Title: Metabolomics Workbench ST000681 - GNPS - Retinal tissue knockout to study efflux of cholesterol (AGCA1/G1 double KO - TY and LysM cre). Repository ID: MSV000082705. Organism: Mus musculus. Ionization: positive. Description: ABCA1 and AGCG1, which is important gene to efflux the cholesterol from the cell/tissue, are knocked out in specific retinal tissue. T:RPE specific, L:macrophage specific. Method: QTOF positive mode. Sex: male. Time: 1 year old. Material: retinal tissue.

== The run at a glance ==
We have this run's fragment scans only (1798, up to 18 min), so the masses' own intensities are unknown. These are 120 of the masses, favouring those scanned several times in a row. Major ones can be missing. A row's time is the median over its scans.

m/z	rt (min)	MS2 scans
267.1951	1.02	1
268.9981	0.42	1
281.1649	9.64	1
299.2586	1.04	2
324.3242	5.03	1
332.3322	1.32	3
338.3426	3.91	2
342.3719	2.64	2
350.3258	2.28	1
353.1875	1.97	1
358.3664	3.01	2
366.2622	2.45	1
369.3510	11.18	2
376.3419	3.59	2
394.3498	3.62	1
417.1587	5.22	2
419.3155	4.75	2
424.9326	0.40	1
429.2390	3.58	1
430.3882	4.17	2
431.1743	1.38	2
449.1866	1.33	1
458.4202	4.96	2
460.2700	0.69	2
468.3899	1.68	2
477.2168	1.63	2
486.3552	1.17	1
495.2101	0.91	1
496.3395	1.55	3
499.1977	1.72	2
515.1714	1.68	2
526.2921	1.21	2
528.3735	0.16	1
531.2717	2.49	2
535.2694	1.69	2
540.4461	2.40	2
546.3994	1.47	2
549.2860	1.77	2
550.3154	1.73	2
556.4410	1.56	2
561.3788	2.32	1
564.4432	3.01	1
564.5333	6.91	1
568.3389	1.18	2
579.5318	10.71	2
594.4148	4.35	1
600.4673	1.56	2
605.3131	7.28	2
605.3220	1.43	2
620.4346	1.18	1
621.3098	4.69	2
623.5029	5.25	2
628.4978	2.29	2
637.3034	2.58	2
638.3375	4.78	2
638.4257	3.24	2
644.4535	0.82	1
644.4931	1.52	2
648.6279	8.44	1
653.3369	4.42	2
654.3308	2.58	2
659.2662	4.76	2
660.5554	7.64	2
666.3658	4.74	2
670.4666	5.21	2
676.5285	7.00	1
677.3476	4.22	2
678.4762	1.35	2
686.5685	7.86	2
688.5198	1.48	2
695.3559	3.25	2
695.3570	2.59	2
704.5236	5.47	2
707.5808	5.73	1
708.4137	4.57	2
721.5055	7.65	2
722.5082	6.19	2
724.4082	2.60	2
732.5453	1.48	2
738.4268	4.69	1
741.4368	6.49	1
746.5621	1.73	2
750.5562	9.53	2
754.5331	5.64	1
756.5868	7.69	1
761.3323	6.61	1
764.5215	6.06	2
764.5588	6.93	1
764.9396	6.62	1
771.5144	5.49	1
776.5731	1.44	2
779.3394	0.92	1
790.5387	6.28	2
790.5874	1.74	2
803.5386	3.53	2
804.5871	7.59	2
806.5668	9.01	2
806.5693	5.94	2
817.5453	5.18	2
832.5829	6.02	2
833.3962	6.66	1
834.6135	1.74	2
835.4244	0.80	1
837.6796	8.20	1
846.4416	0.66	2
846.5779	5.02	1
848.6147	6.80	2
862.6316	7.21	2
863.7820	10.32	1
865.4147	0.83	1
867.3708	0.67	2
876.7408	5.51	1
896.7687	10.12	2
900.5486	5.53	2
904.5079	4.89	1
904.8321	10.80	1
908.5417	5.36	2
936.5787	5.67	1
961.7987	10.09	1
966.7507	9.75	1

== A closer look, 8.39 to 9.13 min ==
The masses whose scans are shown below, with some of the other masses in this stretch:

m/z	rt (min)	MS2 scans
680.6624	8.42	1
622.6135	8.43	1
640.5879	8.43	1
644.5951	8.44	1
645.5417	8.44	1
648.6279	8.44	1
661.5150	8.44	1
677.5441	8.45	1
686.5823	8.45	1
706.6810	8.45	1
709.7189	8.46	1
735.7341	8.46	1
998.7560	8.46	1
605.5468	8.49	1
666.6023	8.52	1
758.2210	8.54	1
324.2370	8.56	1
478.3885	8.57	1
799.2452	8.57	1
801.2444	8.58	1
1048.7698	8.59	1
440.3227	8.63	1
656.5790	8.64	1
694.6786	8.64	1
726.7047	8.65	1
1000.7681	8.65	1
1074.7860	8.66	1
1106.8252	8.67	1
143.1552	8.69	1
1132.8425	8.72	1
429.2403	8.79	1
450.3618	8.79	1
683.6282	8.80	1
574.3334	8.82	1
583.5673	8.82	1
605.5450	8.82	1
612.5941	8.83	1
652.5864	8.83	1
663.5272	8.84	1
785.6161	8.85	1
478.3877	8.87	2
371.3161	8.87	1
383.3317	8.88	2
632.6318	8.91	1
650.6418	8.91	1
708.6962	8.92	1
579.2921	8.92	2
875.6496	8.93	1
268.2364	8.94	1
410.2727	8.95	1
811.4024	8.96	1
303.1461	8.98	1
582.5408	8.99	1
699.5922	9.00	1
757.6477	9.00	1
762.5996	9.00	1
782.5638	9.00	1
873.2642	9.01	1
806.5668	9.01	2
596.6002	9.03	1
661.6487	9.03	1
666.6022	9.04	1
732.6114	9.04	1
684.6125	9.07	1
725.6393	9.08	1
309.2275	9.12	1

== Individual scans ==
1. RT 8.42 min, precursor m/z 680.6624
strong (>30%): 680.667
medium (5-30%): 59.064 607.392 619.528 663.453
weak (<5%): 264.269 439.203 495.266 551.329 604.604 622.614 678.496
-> Reads as inorganic or metal-containing ion. This scan alone may not settle the call. (p = 0.77)

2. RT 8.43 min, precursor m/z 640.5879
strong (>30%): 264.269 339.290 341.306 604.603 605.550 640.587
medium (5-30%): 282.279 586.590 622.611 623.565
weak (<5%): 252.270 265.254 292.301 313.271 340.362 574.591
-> The ion is C39H78NO5+. (p = 1.00).
Peak formulas, by exact mass: 640.587 C39H78NO5+ precursor | 623.565 C39H75O5+ loss of NH3 | 605.550 C39H73O4+ loss of H2O + NH3 | 341.306 C21H41O3+ | 339.290 C21H39O3+ | 282.279 C18H36NO+ | 264.269 C18H34N+ | 252.270 C17H34N+

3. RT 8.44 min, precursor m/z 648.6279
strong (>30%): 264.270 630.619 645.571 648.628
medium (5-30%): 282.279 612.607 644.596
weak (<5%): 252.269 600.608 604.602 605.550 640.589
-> Lipid: Cer 18:1;O2/24:1 (C42H81NO3, [M+H]+).
Peak formulas, by exact mass: 648.628 C42H82NO3+ precursor | 630.619 C42H80NO2+ loss of H2O | 612.607 C42H78NO+ loss of 2 H2O | 282.279 C18H36NO+ | 264.270 C18H34N+

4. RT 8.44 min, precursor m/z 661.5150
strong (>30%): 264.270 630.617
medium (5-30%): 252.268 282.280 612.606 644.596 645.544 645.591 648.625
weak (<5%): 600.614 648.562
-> The ion is C39H74KO5+. This ion alone may not settle the call. Some main peaks are unassigned, so the spectrum may be mixed.

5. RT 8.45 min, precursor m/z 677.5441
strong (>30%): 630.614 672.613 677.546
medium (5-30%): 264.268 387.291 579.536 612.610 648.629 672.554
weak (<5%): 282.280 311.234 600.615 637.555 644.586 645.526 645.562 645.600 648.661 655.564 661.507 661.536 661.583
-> Reads as inorganic or metal-containing ion. (p = 0.80)

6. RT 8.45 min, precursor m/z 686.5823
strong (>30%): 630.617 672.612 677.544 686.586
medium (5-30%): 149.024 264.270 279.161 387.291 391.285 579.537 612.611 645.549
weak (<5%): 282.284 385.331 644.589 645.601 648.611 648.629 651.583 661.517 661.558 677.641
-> Appears at about the same time as scan 3, and together they fit one molecule, C42H81NO3, as [M+H]+ there and [M+K]+ here. That would make the ion C42H81KNO3+.

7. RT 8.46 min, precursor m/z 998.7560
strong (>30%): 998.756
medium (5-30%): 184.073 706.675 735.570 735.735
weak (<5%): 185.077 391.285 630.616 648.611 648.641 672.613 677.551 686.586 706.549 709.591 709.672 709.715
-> Tentatively the lipid PC 52:8 (C60H104NO8P, [M+H]+). (p = 0.51).
Peak formulas, by exact mass: 998.756 C60H105NO8P+ precursor | 735.735 C52H95O+ | 735.570 C44H80O6P+ | 706.675 C45H88NO4+ | 184.073 C5H15NO4P+

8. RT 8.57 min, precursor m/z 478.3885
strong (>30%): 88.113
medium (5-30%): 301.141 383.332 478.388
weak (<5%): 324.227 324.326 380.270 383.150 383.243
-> The ion is C29H52NO4+. (p = 0.96).
Peak formulas, by exact mass: 478.388 C29H52NO4+ precursor | 383.332 C27H43O+ | 88.113 C5H14N+

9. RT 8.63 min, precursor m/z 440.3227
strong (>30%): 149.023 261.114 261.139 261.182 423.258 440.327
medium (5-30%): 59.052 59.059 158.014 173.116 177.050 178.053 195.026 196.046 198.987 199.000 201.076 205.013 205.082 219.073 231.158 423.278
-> By mass alone: 59.059 C2H7N2+.

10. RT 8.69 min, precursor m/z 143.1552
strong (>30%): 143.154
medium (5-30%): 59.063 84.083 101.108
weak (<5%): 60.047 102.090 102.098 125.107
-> Ion C8H19N2+, likely [M+H]+ of C8H18N2; structure open.

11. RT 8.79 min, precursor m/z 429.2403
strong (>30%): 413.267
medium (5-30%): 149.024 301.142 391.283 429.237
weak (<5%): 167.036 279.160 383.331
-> Best ion formula, uncertain: C24H38KO4+. This scan alone may not settle the call. Some main peaks are unassigned, so the spectrum may be mixed.

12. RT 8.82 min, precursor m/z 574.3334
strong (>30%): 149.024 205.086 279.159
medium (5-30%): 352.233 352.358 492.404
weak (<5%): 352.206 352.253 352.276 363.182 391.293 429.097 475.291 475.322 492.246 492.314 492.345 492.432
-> Tentatively Dibutyl phthalate, CCCCOC(=O)c1ccccc1C(=O)OCCCC or a related isomer (C16H22O4, [2M+NH4]+). This ion alone may not settle the call. (p = 0.56).
Peak formulas, by exact mass: 352.233 C16H34NO7+ | 279.159 C16H23O4+ | 205.086 C12H13O3+ | 149.024 C8H5O3+

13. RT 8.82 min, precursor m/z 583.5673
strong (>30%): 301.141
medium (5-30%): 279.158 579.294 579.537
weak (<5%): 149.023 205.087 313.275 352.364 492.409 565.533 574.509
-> Best ion formula, uncertain: C37H75O4+. This scan alone may not settle the call.

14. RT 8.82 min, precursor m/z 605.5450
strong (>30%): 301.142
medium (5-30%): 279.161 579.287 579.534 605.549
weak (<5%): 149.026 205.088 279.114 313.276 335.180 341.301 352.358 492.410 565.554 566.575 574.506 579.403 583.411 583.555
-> Best ion formula, uncertain: C37H74NaO4+. This ion alone may not settle the call.

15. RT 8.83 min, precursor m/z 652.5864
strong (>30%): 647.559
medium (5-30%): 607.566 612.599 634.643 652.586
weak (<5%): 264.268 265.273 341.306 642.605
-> Reads as inorganic or metal-containing ion. (p = 0.80)

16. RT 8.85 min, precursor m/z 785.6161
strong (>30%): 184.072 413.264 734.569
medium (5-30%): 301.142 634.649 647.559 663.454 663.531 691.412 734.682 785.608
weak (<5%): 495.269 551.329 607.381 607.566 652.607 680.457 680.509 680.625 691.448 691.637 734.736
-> Likely the lipid PC O-36:4 (C44H82NO7P, [M+NH4]+). (p = 0.75).
Peak formulas, by exact mass: 634.649 C42H84NO2+

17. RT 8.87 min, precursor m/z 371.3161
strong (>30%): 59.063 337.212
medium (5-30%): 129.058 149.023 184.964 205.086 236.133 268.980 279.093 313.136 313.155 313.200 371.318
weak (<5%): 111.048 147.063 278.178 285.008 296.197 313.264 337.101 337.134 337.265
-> Best ion formula, uncertain: C22H43O4+. This spectrum alone may not be enough to confirm it. Some main peaks are unassigned, so the spectrum may be mixed.

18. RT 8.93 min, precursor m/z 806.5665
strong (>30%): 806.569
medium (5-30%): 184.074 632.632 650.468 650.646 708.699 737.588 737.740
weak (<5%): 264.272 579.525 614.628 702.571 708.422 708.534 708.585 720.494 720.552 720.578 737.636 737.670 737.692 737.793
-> PC 38:6, C46H80NO8P, [M+H]+; phosphatidylcholine by its class-specific fragments.
Peak formulas, by exact mass: 806.569 C46H81NO8P+ precursor | 720.494 C41H71NO7P+ loss of C5H10O | 708.534 C41H75NO6P+ loss of C5H6O2 | 184.074 C5H15NO4P+

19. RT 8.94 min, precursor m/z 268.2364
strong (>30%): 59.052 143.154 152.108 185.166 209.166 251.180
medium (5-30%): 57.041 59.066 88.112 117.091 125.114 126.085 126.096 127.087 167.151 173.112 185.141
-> By mass alone: 143.154 C8H19N2+, 88.112 C5H14N+.

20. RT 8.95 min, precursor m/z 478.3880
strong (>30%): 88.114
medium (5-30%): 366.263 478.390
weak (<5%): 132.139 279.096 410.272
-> Best ion formula, uncertain: C29H52NO4+. This scan alone may not settle the call. Some main peaks are unassigned, so the spectrum may be mixed.

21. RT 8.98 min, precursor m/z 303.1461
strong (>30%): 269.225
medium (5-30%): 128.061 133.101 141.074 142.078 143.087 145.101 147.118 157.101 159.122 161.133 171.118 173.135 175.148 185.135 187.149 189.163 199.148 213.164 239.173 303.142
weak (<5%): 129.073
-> By mass alone: 171.118 C13H15+, 161.133 C12H17+, 147.118 C11H15+, 145.101 C11H13+, 143.087 C11H11+, 133.101 C10H13+.

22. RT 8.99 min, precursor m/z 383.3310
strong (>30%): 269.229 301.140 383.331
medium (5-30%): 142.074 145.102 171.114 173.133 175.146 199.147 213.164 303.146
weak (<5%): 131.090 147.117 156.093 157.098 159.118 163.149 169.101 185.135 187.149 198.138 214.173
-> By mass alone: 159.118 C12H15+, 145.102 C11H13+.

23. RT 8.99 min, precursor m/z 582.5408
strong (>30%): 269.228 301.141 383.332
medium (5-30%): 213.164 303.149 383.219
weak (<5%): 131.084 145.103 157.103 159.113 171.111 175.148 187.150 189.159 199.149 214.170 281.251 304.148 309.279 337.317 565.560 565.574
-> Best ion formula, uncertain: C36H72NO4+. This scan alone may not settle the call.

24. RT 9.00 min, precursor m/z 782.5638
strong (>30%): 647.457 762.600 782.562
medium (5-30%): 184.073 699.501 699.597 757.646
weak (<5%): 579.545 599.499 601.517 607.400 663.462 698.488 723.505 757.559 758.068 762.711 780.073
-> The ion is C42H82NNaO8P+. This ion alone may not settle the call.

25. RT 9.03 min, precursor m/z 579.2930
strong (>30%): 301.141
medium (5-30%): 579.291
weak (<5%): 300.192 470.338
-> The ion is C32H44NaO8+. This scan alone may not settle the call. (p = 0.95).
Peak formulas, by exact mass: 579.291 C32H44NaO8+ precursor | 301.141 C16H22NaO4+

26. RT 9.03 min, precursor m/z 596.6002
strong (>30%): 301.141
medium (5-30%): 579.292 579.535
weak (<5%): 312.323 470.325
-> Best ion formula, uncertain: C38H78NO3+. This scan alone may not settle the call. Some main peaks are unassigned, so the spectrum may be mixed.

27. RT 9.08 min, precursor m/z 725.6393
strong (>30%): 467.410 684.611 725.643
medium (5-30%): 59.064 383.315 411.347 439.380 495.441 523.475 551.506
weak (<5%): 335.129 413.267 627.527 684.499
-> Best ion formula, uncertain: C43H85N2O6+. This ion alone may not settle the call. (p = 0.76).
Peak formulas, by exact mass: 725.643 C43H85N2O6+ precursor | 684.611 C41H82NO6+ loss of C2H3N | 551.506 C35H67O4+ | 523.475 C33H63O4+ | 495.441 C31H59O4+ | 467.410 C29H55O4+ | 439.380 C27H51O4+ | 411.347 C25H47O4+ | 383.315 C23H43O4+

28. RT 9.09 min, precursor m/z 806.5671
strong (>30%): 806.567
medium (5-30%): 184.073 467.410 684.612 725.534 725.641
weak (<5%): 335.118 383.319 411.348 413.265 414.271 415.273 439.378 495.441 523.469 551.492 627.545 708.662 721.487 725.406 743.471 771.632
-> PC 38:6, C46H80NO8P, [M+H]+; phosphatidylcholine by its class-specific fragments.
Peak formulas, by exact mass: 806.567 C46H81NO8P+ precursor | 495.441 C31H59O4+ | 467.410 C29H55O4+ | 439.378 C27H51O4+ | 411.348 C25H47O4+ | 184.073 C5H15NO4P+

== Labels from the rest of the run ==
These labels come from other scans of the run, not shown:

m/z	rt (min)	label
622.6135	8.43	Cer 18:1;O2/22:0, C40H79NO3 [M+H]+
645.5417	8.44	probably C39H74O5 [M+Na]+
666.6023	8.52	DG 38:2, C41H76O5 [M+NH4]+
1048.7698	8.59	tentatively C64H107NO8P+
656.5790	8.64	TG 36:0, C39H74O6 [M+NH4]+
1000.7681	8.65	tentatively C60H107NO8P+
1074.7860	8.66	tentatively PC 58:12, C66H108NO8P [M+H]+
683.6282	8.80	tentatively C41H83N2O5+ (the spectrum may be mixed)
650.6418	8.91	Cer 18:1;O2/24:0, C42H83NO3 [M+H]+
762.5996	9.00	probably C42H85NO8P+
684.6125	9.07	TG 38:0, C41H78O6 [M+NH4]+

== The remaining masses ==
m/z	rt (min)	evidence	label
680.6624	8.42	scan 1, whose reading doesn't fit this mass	unknown
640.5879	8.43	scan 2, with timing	probably [M+NH4]+ of the molecule that gives 645.5417 (C39H74O5)
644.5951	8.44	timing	probably [M+Na]+ of the molecule that gives 622.6135 (Cer 18:1;O2/22:0)
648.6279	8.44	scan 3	Cer 18:1;O2/24:1, C42H81NO3 [M+H]+
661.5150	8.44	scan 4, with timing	probably [M+K]+ of the molecule that gives 645.5417 (C39H74O5)
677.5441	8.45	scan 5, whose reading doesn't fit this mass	unknown
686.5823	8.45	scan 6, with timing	probably [M+K]+ of the molecule that gives 648.6279 (Cer 18:1;O2/24:1)
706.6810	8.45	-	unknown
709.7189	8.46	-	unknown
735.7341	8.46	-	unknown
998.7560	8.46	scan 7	tentatively PC 52:8, C60H104NO8P [M+H]+
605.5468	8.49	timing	probably [M+H-H2O]+ of the molecule that gives 645.5417 (C39H74O5)
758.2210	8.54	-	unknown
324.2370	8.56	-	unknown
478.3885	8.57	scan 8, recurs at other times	C29H52NO4+ (perhaps background, or a peak's tail)
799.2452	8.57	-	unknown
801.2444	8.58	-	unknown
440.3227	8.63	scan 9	unknown
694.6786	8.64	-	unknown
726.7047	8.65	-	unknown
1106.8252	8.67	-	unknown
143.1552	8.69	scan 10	probably C8H18N2 [M+H]+
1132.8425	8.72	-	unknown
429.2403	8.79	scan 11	tentatively C24H38KO4+ (the spectrum may be mixed)
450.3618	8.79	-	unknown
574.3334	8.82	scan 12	tentatively Dibutyl phthalate or an isomer, C16H22O4 [2M+NH4]+, usually a lab contaminant
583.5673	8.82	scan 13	tentatively C37H75O4+
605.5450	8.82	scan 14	tentatively C37H74NaO4+
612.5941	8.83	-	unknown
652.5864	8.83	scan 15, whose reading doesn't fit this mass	unknown
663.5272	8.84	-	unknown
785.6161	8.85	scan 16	likely PC O-36:4, C44H82NO7P [M+NH4]+
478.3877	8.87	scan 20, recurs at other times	tentatively C29H52NO4+ (the spectrum may be mixed) (perhaps background, or a peak's tail)
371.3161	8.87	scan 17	tentatively C22H43O4+ (the spectrum may be mixed)
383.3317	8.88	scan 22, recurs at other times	unknown (perhaps background, or a peak's tail)
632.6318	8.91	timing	probably [M+H-H2O]+ of the molecule that gives 650.6418 (Cer 18:1;O2/24:0)
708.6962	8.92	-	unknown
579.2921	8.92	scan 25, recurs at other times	probably C32H44NaO8+ (perhaps background, or a peak's tail)
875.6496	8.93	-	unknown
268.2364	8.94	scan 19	unknown
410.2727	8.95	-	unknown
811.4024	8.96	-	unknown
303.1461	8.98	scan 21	unknown
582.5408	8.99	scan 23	tentatively C36H72NO4+
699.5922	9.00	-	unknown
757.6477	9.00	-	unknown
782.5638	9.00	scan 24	probably C42H82NNaO8P+
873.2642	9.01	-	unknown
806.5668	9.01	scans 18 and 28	PC 38:6, C46H80NO8P [M+H]+
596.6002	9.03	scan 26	tentatively C38H78NO3+ (the spectrum may be mixed)
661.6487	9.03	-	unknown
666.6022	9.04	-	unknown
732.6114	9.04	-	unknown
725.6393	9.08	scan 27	tentatively C43H85N2O6+
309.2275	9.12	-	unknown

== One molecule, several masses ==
- At 8.43 min, 2 masses probably come from one molecule, Cer 18:1;O2/22:0 (C40H79NO3): 622.6135 [M+H]+ and 644.5951 [M+Na]+.
- At 8.44 min, 4 masses probably come from one molecule, C39H74O5: 645.5417 [M+Na]+, 640.5879 [M+NH4]+, 661.5150 [M+K]+ and 605.5468 [M+H-H2O]+.
- At 8.44 min, 2 masses probably come from one molecule, Cer 18:1;O2/24:1 (C42H81NO3): 648.6279 [M+H]+ and 686.5823 [M+K]+.
- At 8.91 min, 2 masses probably come from one molecule, Cer 18:1;O2/24:0 (C42H83NO3): 650.6418 [M+H]+ and 632.6318 [M+H-H2O]+.